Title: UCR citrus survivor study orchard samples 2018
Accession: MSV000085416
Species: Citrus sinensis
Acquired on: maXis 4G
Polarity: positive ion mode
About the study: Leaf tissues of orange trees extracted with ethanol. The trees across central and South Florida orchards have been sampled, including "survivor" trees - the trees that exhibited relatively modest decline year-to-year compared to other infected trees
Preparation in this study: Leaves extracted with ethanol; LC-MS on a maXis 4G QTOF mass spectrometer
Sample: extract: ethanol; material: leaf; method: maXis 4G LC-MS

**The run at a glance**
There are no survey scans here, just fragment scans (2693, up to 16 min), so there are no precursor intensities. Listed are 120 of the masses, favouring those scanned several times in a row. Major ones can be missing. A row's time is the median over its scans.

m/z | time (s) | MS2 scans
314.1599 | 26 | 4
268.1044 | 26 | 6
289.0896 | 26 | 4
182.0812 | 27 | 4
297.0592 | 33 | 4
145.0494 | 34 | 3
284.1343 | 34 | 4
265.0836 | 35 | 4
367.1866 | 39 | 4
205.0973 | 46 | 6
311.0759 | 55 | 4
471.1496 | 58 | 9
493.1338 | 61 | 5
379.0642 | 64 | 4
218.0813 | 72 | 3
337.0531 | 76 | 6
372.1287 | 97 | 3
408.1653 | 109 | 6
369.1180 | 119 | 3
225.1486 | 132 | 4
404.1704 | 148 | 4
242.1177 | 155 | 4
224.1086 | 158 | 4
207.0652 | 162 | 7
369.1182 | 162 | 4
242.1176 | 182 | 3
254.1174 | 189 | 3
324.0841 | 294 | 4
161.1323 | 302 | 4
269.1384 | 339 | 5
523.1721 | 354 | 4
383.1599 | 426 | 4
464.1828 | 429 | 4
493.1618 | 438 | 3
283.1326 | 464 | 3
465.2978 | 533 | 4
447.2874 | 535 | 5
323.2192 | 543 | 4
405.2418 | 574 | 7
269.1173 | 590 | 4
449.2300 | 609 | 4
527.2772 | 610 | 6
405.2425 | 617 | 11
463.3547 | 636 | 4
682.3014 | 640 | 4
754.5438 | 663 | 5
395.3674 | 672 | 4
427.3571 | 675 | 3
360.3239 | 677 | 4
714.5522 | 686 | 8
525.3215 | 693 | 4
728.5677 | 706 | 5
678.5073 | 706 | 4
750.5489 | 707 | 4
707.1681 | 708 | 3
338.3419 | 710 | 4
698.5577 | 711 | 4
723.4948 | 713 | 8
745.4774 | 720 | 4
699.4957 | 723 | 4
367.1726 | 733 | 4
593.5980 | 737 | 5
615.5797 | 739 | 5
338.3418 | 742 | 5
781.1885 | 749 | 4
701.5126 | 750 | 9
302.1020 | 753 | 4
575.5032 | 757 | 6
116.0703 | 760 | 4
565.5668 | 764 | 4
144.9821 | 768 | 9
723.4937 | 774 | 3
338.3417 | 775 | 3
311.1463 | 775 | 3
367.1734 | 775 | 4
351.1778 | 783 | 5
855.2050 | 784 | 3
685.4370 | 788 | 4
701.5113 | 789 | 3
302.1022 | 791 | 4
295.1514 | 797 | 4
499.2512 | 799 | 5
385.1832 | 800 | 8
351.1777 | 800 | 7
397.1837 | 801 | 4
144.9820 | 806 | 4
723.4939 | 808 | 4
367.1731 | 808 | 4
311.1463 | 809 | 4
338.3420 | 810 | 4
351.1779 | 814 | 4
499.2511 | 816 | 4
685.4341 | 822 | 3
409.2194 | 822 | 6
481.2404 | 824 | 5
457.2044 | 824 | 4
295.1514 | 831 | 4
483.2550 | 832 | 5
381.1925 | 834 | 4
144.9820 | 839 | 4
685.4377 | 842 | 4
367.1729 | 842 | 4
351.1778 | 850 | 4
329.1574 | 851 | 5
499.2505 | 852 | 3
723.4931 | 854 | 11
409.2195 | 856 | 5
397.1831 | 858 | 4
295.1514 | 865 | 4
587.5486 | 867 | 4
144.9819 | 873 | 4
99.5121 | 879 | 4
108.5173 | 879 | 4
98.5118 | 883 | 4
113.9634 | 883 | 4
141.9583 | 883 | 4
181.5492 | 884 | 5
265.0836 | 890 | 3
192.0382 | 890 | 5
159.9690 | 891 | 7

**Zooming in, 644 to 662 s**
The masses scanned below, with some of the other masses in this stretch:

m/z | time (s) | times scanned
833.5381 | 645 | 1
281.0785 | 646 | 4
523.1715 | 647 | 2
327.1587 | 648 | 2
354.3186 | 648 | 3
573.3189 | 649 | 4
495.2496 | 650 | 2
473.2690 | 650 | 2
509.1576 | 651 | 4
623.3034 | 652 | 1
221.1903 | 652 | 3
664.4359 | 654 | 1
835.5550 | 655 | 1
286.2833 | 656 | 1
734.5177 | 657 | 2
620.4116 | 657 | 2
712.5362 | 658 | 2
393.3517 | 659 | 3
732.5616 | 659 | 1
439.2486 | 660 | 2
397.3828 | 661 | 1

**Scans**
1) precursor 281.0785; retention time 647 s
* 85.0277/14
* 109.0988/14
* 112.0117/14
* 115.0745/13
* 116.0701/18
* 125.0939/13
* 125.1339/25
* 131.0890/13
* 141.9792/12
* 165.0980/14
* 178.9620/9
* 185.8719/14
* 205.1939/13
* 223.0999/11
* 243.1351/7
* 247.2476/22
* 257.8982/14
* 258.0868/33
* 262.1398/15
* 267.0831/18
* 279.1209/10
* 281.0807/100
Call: Low-mass fragments fit 116.0701 C5H10NO2+, 85.0277 C4H5O2+. No confident formula. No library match.

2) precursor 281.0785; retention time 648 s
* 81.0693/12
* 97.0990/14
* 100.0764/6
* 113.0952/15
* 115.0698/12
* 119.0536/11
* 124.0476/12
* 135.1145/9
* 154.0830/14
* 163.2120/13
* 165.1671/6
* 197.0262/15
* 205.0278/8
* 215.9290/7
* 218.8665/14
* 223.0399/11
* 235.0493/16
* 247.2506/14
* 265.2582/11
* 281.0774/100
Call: The ion is C15H14NaO4+. Possibly formed in the source.

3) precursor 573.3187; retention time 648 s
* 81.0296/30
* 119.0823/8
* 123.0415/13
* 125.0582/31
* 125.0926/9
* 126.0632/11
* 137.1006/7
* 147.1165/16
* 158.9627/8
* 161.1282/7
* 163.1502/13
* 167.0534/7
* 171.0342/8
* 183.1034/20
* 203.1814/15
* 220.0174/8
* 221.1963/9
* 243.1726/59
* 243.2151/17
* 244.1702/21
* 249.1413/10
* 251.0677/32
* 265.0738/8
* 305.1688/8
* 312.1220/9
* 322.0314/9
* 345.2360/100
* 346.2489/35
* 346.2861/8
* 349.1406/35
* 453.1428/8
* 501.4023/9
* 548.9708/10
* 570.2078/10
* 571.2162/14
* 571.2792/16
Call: Low-mass fragments fit 161.1282 C7H17N2O2+, 147.1165 C11H15+. No confident formula. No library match.

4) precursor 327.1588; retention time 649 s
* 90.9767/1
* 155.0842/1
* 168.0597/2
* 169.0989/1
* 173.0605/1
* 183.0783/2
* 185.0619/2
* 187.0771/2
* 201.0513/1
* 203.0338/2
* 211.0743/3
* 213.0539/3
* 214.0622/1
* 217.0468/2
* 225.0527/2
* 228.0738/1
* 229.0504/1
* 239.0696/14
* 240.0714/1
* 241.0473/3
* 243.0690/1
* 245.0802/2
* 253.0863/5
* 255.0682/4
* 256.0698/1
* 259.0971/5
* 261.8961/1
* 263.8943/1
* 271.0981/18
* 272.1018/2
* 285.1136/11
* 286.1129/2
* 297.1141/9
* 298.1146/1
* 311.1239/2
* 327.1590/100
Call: The ion is C20H23O4+. This scan alone may not settle the call.

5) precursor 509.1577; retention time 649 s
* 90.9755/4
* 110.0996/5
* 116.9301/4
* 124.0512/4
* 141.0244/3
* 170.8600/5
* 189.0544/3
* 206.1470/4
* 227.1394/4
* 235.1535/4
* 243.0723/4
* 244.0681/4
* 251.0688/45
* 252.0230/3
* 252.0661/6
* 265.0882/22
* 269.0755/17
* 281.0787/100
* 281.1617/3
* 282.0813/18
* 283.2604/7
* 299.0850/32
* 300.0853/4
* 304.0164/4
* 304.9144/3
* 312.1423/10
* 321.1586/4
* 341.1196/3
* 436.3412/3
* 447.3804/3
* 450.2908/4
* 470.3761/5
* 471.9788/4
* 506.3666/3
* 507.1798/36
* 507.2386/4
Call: Reads as metal adduct ion.

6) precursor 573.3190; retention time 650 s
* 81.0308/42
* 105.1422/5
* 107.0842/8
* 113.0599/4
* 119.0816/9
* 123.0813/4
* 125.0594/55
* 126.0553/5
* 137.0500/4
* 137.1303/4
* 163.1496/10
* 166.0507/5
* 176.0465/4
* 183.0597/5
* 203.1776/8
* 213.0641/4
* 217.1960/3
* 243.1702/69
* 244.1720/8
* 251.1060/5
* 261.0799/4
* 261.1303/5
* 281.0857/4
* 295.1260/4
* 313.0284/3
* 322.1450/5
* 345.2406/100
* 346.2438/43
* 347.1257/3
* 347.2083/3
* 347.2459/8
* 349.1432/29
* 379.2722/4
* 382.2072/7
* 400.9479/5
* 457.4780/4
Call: Low-mass fragments fit 126.0553 C6H8NO2+, 125.0594 C7H9O2+, 119.0816 C4H11N2O2+. No confident formula. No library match.

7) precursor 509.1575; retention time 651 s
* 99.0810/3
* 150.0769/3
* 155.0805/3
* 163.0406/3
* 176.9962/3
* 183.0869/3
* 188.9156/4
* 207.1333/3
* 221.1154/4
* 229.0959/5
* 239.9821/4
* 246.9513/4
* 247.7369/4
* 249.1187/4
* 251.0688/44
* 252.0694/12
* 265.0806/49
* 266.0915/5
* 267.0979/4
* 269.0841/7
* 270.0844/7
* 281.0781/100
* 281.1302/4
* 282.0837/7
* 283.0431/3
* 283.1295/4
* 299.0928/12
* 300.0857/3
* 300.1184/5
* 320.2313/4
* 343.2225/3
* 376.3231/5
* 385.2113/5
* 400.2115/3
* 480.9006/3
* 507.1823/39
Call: Reads as metal adduct ion.

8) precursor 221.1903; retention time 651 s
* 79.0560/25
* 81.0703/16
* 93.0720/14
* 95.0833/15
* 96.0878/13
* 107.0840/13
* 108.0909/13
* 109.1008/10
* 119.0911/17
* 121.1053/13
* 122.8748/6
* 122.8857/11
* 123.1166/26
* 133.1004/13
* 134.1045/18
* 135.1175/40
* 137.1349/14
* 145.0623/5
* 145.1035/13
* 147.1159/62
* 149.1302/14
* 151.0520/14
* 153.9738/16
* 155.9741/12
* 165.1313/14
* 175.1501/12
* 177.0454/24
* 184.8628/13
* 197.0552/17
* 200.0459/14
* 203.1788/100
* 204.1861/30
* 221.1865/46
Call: The ion is C15H25O+.

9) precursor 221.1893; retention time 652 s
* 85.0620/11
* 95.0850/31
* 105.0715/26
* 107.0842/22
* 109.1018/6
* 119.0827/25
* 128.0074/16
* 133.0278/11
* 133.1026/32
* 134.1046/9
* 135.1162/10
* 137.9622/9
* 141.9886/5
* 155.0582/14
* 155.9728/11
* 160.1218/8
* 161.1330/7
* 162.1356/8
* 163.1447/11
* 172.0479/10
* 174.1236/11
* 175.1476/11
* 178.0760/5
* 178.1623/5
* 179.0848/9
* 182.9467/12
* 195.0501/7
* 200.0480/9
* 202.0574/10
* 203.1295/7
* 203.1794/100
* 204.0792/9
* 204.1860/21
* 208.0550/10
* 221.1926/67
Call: Mass differences fit H2O to 203.1794, C2H6O to 175.1476. Low-mass fragments fit 135.1162 C10H15+, 95.0850 C7H11+. No confident formula. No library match.

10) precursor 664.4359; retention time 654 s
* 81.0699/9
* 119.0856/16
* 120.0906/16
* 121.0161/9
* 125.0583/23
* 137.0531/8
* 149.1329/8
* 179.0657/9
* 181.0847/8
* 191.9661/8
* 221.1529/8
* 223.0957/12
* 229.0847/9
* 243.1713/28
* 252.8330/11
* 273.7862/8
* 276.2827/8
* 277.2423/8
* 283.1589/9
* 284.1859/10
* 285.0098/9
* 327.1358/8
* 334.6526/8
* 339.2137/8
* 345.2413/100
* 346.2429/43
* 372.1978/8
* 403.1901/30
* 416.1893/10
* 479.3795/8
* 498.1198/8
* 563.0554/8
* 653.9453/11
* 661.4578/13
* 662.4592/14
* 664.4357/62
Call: Low-mass fragments fit 149.1329 C11H17+, 119.0856 C9H11+, 81.0699 C6H9+. No confident formula. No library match.

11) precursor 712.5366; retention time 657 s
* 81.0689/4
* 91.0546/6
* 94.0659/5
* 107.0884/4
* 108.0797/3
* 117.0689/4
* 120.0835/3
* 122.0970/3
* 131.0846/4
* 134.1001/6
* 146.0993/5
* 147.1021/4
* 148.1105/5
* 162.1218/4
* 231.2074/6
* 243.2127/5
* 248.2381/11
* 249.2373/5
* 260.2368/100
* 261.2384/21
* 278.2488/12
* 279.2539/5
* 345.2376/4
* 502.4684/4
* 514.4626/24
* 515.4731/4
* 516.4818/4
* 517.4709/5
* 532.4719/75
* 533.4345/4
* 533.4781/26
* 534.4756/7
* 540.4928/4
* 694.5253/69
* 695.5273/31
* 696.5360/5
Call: A weak lead: HexCer 34:3;O3, C40H73NO9, [M+H]+.
Peak formulas, by exact mass:
- 91.0546: C7H7+
- 94.0659: C6H8N+
- 117.0689: C9H9+
- 131.0846: C10H11+
- 260.2368: C18H30N+
- 514.4626: C34H60NO2+ (C6H14O7 lost)
- 532.4719: C34H62NO3+ (C6H12O6 lost)
- 694.5253: C40H72NO8+ (H2O lost)

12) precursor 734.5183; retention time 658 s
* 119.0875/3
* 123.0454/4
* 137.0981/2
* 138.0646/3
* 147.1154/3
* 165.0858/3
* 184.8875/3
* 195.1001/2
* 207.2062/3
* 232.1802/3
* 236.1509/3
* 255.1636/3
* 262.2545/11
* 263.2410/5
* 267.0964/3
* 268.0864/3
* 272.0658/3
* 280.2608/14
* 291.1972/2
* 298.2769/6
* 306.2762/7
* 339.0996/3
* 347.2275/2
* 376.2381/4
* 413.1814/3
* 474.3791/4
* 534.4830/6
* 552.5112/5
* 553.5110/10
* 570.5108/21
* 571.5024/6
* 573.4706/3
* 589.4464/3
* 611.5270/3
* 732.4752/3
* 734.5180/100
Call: Appears at about the same time as scan 11, and the two masses fit one molecule, C40H73NO9, as [M+H]+ there and [M+Na]+ here. That would make the ion C40H73NNaO9+.

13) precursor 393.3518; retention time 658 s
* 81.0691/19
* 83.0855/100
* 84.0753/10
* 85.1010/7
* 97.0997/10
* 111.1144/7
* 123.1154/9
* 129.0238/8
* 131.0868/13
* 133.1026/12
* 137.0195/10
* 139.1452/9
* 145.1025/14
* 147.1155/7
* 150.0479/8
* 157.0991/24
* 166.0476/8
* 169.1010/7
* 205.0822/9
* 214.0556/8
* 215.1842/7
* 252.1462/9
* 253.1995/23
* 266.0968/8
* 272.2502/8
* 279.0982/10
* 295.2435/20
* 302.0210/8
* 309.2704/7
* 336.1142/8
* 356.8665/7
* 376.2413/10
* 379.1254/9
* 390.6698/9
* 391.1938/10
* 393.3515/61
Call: Ion formula probably C29H45+. This scan alone may not settle the call.
Peak formulas, by exact mass:
- 81.0691: C6H9+
- 83.0855: C6H11+
- 85.1010: C6H13+
- 169.1010: C13H13+
- 393.3515: precursor
Structure candidates, most likely first:
- 6% 7alpha-Hydroxystigmasterol, CCC(C=CC(C)C1CCC2C3C(O)C=C4CC(O)CCC4(C)C3CCC12C)C(C)C as [M+H-2H2O]+
- 4% CCC(C=CC(C)C1CCC2C3C=CC4=CC=CCC4(C)C3CCC12C)C(C)C as [M+H]+
- 4% CCC(C=CC(C)C1CCC2C3CC=C4CC(O)CC(O)C4(C)C3CCC12C)C(C)C as [M+H-2H2O]+
- 86% other

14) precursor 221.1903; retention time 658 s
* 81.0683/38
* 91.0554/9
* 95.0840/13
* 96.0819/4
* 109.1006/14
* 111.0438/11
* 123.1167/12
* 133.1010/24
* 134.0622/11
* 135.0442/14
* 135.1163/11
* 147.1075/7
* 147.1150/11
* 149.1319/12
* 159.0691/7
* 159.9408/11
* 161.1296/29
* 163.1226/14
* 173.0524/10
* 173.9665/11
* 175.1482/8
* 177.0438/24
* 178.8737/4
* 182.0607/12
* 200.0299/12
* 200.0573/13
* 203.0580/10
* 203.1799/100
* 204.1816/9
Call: Mass differences fit H2O to 203.1799. Low-mass fragments fit 163.1226 C10H15N2+, 149.1319 C11H17+, 135.1163 C10H15+, 133.1010 C10H13+, 123.1167 C9H15+, 109.1006 C8H13+. No confident formula. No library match.

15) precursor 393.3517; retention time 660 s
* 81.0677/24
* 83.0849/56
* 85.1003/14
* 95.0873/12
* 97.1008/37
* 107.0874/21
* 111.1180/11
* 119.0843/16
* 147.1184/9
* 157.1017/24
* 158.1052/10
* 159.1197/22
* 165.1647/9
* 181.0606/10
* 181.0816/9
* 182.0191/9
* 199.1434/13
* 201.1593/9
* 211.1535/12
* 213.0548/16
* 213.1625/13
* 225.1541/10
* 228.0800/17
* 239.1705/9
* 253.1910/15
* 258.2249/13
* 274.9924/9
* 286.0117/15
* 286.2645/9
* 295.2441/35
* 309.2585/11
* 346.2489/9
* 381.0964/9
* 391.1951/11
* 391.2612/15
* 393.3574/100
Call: Low-mass fragments fit 97.1008 C7H13+, 85.1003 C6H13+, 83.0849 C6H11+. No confident formula. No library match.

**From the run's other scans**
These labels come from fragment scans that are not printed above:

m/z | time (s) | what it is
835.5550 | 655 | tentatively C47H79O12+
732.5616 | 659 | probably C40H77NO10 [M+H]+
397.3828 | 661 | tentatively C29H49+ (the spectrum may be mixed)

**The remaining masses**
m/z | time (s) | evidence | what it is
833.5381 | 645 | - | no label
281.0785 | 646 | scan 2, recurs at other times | probably C15H14NaO4+ (perhaps background, or a peak's tail)
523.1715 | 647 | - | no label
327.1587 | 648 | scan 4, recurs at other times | probably C20H23O4+ (perhaps background, or a peak's tail)
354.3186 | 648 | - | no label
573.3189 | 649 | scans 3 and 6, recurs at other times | no label (perhaps background, or a peak's tail)
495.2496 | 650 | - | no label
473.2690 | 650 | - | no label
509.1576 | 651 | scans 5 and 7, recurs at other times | probably a metal adduct ion (perhaps background, or a peak's tail)
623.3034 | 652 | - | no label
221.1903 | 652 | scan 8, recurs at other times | probably C15H25O+ (perhaps background, or a peak's tail)
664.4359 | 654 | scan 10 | no label
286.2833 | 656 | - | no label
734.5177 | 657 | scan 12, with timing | probably [M+Na]+ of the molecule that gives 712.5362 (tentatively HexCer 34:3;O3)
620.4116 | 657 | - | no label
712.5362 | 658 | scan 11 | tentatively HexCer 34:3;O3, C40H73NO9 [M+H]+
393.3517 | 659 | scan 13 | tentatively C29H45+
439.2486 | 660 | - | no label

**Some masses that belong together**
- At 658 s, 2 masses probably come from one molecule, tentatively HexCer 34:3;O3 (C40H73NO9): 712.5362 [M+H]+ and 734.5177 [M+Na]+.